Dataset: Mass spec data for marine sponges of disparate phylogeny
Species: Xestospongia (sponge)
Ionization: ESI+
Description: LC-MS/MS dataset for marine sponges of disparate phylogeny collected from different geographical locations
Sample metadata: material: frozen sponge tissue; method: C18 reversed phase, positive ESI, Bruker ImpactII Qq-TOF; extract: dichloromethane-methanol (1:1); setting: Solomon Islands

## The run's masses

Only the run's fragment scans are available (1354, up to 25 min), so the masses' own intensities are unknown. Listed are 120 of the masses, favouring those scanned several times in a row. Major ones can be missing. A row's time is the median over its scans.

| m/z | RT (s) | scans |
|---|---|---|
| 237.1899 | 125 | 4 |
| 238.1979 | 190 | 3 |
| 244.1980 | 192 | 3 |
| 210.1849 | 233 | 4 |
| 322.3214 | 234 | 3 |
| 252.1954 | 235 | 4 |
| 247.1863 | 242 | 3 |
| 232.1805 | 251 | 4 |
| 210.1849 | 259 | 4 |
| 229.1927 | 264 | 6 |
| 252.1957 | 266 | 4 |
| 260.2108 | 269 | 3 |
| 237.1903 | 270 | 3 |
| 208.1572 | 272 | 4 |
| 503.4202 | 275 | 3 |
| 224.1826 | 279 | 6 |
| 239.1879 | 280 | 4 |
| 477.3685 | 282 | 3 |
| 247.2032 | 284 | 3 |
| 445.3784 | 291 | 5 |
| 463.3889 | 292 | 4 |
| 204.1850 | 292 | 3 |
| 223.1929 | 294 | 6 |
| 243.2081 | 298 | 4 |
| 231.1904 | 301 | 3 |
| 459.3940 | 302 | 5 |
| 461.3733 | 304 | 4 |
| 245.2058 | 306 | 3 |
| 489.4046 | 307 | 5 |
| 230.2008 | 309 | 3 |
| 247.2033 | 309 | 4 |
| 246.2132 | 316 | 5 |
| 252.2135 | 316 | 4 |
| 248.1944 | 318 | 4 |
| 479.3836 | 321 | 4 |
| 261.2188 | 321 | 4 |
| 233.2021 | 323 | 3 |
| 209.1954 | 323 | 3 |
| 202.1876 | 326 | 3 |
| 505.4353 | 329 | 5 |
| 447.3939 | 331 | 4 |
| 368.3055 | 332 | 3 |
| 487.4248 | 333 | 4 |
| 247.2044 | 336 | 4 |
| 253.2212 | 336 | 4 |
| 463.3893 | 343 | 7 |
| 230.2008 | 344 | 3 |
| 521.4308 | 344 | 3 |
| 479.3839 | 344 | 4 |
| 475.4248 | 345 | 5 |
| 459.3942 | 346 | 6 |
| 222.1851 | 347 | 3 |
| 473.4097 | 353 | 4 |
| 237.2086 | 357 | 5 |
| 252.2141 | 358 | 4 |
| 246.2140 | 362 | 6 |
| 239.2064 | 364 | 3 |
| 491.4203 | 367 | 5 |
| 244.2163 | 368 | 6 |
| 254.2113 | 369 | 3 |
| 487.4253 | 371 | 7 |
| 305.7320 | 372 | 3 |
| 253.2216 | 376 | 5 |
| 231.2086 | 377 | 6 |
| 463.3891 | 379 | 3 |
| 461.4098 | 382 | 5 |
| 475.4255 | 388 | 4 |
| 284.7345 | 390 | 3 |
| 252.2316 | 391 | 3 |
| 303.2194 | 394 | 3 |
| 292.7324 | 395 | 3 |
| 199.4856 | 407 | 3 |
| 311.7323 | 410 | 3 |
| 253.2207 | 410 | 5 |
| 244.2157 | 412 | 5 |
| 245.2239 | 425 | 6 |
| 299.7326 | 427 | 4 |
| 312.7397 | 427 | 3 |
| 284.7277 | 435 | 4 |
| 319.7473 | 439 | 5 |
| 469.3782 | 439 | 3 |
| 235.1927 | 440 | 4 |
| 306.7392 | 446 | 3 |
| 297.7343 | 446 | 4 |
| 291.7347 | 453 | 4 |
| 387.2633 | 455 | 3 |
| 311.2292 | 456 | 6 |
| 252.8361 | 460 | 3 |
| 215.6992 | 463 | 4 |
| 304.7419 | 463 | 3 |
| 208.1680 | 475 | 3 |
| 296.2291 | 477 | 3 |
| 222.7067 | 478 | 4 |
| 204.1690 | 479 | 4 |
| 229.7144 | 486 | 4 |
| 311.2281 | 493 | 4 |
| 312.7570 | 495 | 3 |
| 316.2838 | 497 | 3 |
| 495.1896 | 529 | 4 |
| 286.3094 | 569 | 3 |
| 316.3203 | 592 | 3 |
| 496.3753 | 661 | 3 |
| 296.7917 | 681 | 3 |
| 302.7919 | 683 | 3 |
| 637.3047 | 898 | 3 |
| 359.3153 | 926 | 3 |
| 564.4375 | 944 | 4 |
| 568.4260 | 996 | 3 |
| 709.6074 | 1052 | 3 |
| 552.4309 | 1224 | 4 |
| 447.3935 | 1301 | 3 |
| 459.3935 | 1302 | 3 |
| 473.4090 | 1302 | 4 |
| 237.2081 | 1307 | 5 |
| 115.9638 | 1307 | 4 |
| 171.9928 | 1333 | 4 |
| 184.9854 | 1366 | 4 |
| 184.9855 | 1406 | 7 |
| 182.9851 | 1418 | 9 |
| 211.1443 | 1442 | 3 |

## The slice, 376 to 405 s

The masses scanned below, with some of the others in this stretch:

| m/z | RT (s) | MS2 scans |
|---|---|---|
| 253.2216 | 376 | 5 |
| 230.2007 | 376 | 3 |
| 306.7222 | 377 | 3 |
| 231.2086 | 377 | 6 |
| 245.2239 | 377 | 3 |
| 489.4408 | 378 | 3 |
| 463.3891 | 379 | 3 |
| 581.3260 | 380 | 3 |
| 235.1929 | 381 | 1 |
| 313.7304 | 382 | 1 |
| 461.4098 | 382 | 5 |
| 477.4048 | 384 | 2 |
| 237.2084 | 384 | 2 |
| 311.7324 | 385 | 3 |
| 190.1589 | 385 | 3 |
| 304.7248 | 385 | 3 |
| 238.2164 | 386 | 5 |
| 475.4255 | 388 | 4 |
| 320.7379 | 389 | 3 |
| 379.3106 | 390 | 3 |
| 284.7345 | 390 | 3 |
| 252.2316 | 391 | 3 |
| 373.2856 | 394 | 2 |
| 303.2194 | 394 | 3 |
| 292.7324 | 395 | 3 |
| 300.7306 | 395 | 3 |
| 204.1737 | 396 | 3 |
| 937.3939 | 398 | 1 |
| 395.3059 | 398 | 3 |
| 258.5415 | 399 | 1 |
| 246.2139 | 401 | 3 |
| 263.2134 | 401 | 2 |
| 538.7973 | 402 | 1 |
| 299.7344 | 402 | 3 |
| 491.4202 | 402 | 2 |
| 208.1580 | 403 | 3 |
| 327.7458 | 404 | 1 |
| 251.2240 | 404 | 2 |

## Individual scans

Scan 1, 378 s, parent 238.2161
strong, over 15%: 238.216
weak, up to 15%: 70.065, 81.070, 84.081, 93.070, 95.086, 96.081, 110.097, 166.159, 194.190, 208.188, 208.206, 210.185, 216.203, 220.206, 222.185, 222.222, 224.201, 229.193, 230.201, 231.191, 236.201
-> Ion C15H28NO+, likely [M+H]+ of C15H27NO; structure open. Estimated probability 0.75.
Annotated peaks:
- 238.216 precursor
- 224.201 C14H26NO+ (CH2 lost)
- 222.185 C14H24NO+ (CH4 lost)
- 220.206 C15H26N+ (H2O lost)
- 210.185 C13H24NO+ (C2H4 lost)
- 208.206 C14H26N+ (CH2O lost)
- 194.190 C13H24N+ (C2H4O lost)
- 166.159 C11H20N+ (C4H8O lost)
- 110.097 C7H12N+
- 96.081 C6H10N+
- 95.086 C7H11+
- 93.070 C7H9+
- 84.081 C5H10N+
- 81.070 C6H9+
- 70.065 C4H8N+

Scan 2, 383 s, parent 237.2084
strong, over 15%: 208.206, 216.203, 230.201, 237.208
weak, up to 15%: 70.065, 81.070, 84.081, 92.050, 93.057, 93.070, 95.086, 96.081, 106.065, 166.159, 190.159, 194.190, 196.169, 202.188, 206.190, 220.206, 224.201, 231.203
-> By mass alone: 106.065 C7H8N+, 96.081 C6H10N+.

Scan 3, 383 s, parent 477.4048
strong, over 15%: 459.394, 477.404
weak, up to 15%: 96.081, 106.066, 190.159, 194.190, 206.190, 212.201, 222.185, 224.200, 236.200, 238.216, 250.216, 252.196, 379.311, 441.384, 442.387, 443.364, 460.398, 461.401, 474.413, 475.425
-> Ion C29H53N2O3+, likely [M+H]+ of C29H52N2O3; structure open. Estimated probability 0.96.
Annotated peaks:
- 477.404 precursor
- 459.394 C29H51N2O2+ (H2O lost)
- 441.384 C29H49N2O+ (2 H2O lost)
- 222.185 C14H24NO+
- 206.190 C14H24N+
- 194.190 C13H24N+
- 190.159 C13H20N+

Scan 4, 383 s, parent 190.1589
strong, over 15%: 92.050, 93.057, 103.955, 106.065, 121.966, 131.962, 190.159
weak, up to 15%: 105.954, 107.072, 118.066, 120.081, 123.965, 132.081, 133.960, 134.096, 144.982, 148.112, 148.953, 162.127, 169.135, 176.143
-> Composition C13H20N+; not identified further. Estimated probability 0.99. Class: Pyridines and derivatives.
Annotated peaks:
- 190.159 precursor
- 176.143 C12H18N+ (CH2 lost)
- 162.127 C11H16N+ (C2H4 lost)
- 148.112 C10H14N+ (C3H6 lost)
- 134.096 C9H12N+ (C4H8 lost)
- 132.081 C9H10N+ (C4H10 lost)
- 120.081 C8H10N+ (C5H10 lost)
- 118.066 C8H8N+ (C5H12 lost)
- 106.065 C7H8N+ (C6H12 lost)
- 92.050 C6H6N+ (C7H14 lost)
Chance of each structure for C13H19N [M+H]+:
- 3-oct-7-enylpyridine, C=CCCCCCCc1cccnc1 30%
- 2-oct-7-enylpyridine, C=CCCCCCCc1ccccn1 7%
- 3-(5-cyclopropylpentyl)pyridine, c1cncc(CCCCCC2CC2)c1 3%
- other 60%

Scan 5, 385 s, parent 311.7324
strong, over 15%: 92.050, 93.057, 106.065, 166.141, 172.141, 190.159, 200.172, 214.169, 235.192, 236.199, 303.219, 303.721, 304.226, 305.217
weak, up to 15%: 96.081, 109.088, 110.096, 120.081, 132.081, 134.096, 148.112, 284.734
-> By mass alone: 110.096 C7H12N+, 106.065 C7H8N+, 96.081 C6H10N+, 92.050 C6H6N+.

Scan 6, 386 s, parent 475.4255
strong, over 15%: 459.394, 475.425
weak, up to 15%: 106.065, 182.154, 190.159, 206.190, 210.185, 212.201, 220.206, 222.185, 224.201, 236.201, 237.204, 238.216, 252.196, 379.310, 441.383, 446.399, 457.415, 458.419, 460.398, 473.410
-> Ion C30H55N2O2+, likely [M+H]+ of C30H54N2O2; structure open. Estimated probability 0.82.
Annotated peaks:
- 475.425 precursor
- 459.394 C29H51N2O2+ (CH4 lost)
- 457.415 C30H53N2O+ (H2O lost)
- 446.399 C29H52NO2+ (CH3N lost)
- 441.383 C29H49N2O+
- 252.196 C15H26NO2+
- 238.216 C15H28NO+
- 236.201 C15H26NO+
- 224.201 C14H26NO+
- 222.185 C14H24NO+
- 220.206 C15H26N+
- 212.201 C13H26NO+
- 210.185 C13H24NO+
- 206.190 C14H24N+
- 190.159 C13H20N+
- 182.154 C11H20NO+
- 106.065 C7H8N+

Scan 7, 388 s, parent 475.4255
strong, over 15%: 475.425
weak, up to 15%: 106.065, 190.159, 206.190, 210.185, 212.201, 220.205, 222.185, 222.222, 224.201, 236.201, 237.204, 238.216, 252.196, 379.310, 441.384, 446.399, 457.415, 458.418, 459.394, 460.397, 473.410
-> Ion C30H55N2O2+, likely [M+H]+ of C30H54N2O2; structure open. Estimated probability 0.82.
Annotated peaks:
- 475.425 precursor
- 459.394 C29H51N2O2+ (CH4 lost)
- 457.415 C30H53N2O+ (H2O lost)
- 446.399 C29H52NO2+ (CH3N lost)
- 441.384 C29H49N2O+
- 252.196 C15H26NO2+
- 238.216 C15H28NO+
- 236.201 C15H26NO+
- 224.201 C14H26NO+
- 222.222 C15H28N+
- 222.185 C14H24NO+
- 220.205 C15H26N+
- 212.201 C13H26NO+
- 210.185 C13H24NO+
- 206.190 C14H24N+
- 190.159 C13H20N+
- 106.065 C7H8N+

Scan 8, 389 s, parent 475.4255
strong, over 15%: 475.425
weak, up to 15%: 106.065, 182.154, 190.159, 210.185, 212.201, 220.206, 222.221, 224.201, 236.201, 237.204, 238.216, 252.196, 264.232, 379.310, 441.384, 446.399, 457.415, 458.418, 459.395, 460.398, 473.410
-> Ion C30H55N2O2+, likely [M+H]+ of C30H54N2O2; structure open. Estimated probability 0.82.
Annotated peaks:
- 475.425 precursor
- 459.395 C29H51N2O2+ (CH4 lost)
- 457.415 C30H53N2O+ (H2O lost)
- 446.399 C29H52NO2+ (CH3N lost)
- 441.384 C29H49N2O+
- 264.232 C17H30NO+
- 252.196 C15H26NO2+
- 238.216 C15H28NO+
- 236.201 C15H26NO+
- 224.201 C14H26NO+
- 222.221 C15H28N+
- 220.206 C15H26N+
- 212.201 C13H26NO+
- 210.185 C13H24NO+
- 190.159 C13H20N+
- 182.154 C11H20NO+
- 106.065 C7H8N+

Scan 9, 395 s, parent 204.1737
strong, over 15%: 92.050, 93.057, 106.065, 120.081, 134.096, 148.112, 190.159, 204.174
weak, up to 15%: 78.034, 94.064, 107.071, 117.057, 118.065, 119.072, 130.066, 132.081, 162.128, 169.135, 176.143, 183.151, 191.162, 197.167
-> Composition C14H22N+; not identified further. Estimated probability 0.91. Class: Pyridines and derivatives.
Annotated peaks:
- 204.174 precursor
- 190.159 C13H20N+ (CH2 lost)
- 176.143 C12H18N+ (C2H4 lost)
- 162.128 C11H16N+ (C3H6 lost)
- 148.112 C10H14N+ (C4H8 lost)
- 134.096 C9H12N+ (C5H10 lost)
- 132.081 C9H10N+ (C5H12 lost)
- 120.081 C8H10N+ (C6H12 lost)
- 118.065 C8H8N+ (C6H14 lost)
- 106.065 C7H8N+ (C7H14 lost)
- 94.064 C6H8N+
- 92.050 C6H6N+
- 78.034 C5H4N+

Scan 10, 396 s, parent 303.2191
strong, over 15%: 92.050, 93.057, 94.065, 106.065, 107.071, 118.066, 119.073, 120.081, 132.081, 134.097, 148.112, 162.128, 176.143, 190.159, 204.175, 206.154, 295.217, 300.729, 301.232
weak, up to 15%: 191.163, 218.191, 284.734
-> By mass alone: 162.128 C11H16N+, 148.112 C10H14N+, 134.097 C9H12N+, 132.081 C9H10N+, 120.081 C8H10N+, 118.066 C8H8N+, 106.065 C7H8N+, 94.065 C6H8N+, 92.050 C6H6N+.

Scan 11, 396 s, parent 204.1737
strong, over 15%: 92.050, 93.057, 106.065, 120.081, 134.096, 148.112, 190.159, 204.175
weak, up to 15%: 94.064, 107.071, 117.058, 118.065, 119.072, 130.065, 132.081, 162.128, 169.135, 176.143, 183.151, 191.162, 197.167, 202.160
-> Composition C14H22N+; not identified further. Estimated probability 0.91. Class: Pyridines and derivatives.
Annotated peaks:
- 204.175 precursor
- 190.159 C13H20N+ (CH2 lost)
- 176.143 C12H18N+ (C2H4 lost)
- 162.128 C11H16N+ (C3H6 lost)
- 148.112 C10H14N+ (C4H8 lost)
- 134.096 C9H12N+ (C5H10 lost)
- 132.081 C9H10N+ (C5H12 lost)
- 120.081 C8H10N+ (C6H12 lost)
- 118.065 C8H8N+ (C6H14 lost)
- 106.065 C7H8N+ (C7H14 lost)
- 94.064 C6H8N+
- 92.050 C6H6N+

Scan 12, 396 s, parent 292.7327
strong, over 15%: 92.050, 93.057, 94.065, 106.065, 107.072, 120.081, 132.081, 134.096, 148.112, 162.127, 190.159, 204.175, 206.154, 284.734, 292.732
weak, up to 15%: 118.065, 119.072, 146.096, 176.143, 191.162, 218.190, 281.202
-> By mass alone: 92.050 C6H6N+.

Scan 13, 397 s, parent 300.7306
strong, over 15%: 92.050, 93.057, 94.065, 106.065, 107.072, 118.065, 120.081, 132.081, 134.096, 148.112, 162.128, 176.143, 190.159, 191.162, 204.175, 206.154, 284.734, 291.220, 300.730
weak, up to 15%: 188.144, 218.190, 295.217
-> By mass alone: 94.065 C6H8N+, 92.050 C6H6N+.

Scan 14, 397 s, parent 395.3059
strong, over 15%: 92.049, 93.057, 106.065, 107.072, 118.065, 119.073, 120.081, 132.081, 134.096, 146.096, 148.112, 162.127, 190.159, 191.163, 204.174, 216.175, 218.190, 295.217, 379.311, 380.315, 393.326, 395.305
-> Ion C26H39N2O+, likely [M+H]+ of C26H38N2O; structure open. Estimated probability 0.72.
Annotated peaks:
- 395.305 precursor
- 295.217 C20H27N2+
- 218.190 C15H24N+
- 216.175 C15H22N+
- 204.174 C14H22N+
- 190.159 C13H20N+
- 162.127 C11H16N+
- 148.112 C10H14N+
- 146.096 C10H12N+
- 134.096 C9H12N+
- 132.081 C9H10N+
- 120.081 C8H10N+
- 118.065 C8H8N+
- 106.065 C7H8N+
- 92.049 C6H6N+

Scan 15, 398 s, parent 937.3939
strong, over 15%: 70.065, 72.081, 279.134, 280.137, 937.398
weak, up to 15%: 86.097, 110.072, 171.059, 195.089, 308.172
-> By mass alone: 86.097 C5H12N+, 72.081 C4H10N+, 70.065 C4H8N+.

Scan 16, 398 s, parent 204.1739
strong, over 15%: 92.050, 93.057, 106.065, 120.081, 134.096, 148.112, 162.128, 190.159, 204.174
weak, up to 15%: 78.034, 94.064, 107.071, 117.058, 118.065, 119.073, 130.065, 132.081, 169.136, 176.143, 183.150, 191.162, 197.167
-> Composition C14H22N+; not identified further. Estimated probability 0.91.
Annotated peaks:
- 204.174 precursor
- 190.159 C13H20N+ (CH2 lost)
- 176.143 C12H18N+ (C2H4 lost)
- 162.128 C11H16N+ (C3H6 lost)
- 148.112 C10H14N+ (C4H8 lost)
- 134.096 C9H12N+ (C5H10 lost)
- 132.081 C9H10N+ (C5H12 lost)
- 120.081 C8H10N+ (C6H12 lost)
- 118.065 C8H8N+ (C6H14 lost)
- 106.065 C7H8N+ (C7H14 lost)
- 94.064 C6H8N+
- 92.050 C6H6N+
- 78.034 C5H4N+

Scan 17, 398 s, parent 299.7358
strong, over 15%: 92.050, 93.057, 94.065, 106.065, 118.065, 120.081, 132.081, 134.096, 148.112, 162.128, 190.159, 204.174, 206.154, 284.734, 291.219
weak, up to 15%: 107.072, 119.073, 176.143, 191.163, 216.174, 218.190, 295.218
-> By mass alone: 94.065 C6H8N+, 92.050 C6H6N+.

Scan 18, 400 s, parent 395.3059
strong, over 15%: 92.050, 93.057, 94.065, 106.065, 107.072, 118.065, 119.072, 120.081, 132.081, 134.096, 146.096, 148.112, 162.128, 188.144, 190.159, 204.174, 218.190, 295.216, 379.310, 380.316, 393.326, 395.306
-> Ion C26H39N2O+, likely [M+H]+ of C26H38N2O; structure open. Estimated probability 0.72.
Annotated peaks:
- 395.306 precursor
- 295.216 C20H27N2+
- 218.190 C15H24N+
- 204.174 C14H22N+
- 190.159 C13H20N+
- 188.144 C13H18N+
- 162.128 C11H16N+
- 148.112 C10H14N+
- 146.096 C10H12N+
- 134.096 C9H12N+
- 132.081 C9H10N+
- 120.081 C8H10N+
- 118.065 C8H8N+
- 106.065 C7H8N+
- 94.065 C6H8N+
- 92.050 C6H6N+

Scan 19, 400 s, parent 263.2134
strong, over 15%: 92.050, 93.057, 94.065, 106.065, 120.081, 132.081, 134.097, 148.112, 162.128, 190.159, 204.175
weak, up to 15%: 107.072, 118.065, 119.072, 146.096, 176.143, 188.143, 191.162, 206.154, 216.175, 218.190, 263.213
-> Tentative formulas, best first: C16H27N2O+ 0.12. By mass alone: 162.128 C11H16N+, 148.112 C10H14N+, 146.096 C10H12N+, 134.097 C9H12N+, 132.081 C9H10N+, 120.081 C8H10N+, 118.065 C8H8N+, 106.065 C7H8N+, 94.065 C6H8N+, 92.050 C6H6N+.

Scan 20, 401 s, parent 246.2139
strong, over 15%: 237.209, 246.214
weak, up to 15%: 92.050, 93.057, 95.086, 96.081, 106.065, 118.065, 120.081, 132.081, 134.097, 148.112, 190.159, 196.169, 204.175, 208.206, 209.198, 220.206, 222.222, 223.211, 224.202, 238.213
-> Not annotated.

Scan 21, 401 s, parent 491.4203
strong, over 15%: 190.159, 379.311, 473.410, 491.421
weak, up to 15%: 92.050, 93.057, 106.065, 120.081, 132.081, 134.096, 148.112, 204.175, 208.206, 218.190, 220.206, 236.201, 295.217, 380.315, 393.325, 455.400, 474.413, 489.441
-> Best ion formula, uncertain: C30H55N2O3+. Estimated probability 0.52.
Annotated peaks:
- 491.421 precursor
- 473.410 C30H53N2O2+ (H2O lost)
- 455.400 C30H51N2O+ (2 H2O lost)
- 393.325 C27H41N2+
- 236.201 C15H26NO+
- 220.206 C15H26N+
- 218.190 C15H24N+
- 208.206 C14H26N+
- 204.175 C14H22N+
- 190.159 C13H20N+
- 148.112 C10H14N+
- 134.096 C9H12N+
- 132.081 C9H10N+
- 120.081 C8H10N+
- 106.065 C7H8N+
- 92.050 C6H6N+

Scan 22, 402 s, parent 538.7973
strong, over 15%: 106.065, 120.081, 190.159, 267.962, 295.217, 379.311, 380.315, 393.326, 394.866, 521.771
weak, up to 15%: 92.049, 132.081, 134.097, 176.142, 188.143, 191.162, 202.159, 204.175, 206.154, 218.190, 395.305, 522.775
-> Mass differences fit NH3 to 521.771. By mass alone: 134.097 C9H12N+, 132.081 C9H10N+, 120.081 C8H10N+, 106.065 C7H8N+, 92.049 C6H6N+.

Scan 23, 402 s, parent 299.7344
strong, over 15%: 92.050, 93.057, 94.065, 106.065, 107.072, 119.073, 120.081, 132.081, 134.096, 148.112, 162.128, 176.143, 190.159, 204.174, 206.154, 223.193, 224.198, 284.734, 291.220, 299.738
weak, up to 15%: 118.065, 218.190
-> By mass alone: 94.065 C6H8N+, 92.050 C6H6N+.

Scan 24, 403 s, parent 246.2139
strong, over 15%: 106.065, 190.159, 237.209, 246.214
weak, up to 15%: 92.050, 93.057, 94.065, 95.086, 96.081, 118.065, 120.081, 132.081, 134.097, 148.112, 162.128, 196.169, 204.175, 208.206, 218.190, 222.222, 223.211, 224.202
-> Unknown.

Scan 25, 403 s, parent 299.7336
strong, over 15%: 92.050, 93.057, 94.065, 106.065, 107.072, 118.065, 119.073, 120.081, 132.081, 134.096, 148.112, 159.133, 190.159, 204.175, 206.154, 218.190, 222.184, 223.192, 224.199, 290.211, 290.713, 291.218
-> By mass alone: 94.065 C6H8N+, 92.050 C6H6N+.

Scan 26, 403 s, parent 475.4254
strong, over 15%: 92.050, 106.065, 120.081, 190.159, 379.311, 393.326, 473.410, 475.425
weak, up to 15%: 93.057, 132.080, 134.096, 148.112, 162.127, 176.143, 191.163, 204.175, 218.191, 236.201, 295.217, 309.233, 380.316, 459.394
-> Ion C30H55N2O2+, likely [M+H]+ of C30H54N2O2; structure open. Estimated probability 0.82.
Annotated peaks:
- 475.425 precursor
- 459.394 C29H51N2O2+ (CH4 lost)
- 236.201 C15H26NO+
- 218.191 C15H24N+
- 204.175 C14H22N+
- 190.159 C13H20N+
- 176.143 C12H18N+
- 162.127 C11H16N+
- 148.112 C10H14N+
- 134.096 C9H12N+
- 132.080 C9H10N+
- 120.081 C8H10N+
- 106.065 C7H8N+
- 92.050 C6H6N+

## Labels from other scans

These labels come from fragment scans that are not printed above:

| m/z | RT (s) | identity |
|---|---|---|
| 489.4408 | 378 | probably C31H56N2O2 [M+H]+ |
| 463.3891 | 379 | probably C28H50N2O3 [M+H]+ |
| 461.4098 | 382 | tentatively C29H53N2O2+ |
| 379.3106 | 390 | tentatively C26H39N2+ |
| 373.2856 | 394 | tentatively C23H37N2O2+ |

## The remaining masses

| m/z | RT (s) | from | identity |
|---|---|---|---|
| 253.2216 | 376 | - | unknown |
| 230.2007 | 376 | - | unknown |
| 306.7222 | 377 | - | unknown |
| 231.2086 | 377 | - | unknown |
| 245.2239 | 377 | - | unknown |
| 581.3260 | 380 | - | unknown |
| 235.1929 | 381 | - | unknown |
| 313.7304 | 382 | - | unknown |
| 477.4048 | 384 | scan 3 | probably C29H52N2O3 [M+H]+ |
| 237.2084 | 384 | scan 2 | unknown |
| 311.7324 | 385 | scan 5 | unknown |
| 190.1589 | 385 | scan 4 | C13H20N+ |
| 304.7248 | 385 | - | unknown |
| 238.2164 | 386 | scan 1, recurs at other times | probably C15H27NO [M+H]+ (perhaps background, or a peak's tail) |
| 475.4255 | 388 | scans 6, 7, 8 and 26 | probably C30H54N2O2 [M+H]+ |
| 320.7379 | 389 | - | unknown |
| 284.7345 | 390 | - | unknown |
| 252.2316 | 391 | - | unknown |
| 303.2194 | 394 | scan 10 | unknown |
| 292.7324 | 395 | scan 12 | unknown |
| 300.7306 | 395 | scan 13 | unknown |
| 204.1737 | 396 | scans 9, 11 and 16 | C14H22N+ |
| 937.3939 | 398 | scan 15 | unknown |
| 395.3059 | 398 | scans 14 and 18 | probably C26H38N2O [M+H]+ |
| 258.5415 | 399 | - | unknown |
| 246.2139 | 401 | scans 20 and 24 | unknown |
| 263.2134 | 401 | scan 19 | unknown |
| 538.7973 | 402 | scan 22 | unknown |
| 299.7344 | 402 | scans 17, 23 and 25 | unknown |
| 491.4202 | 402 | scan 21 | tentatively C30H55N2O3+ |
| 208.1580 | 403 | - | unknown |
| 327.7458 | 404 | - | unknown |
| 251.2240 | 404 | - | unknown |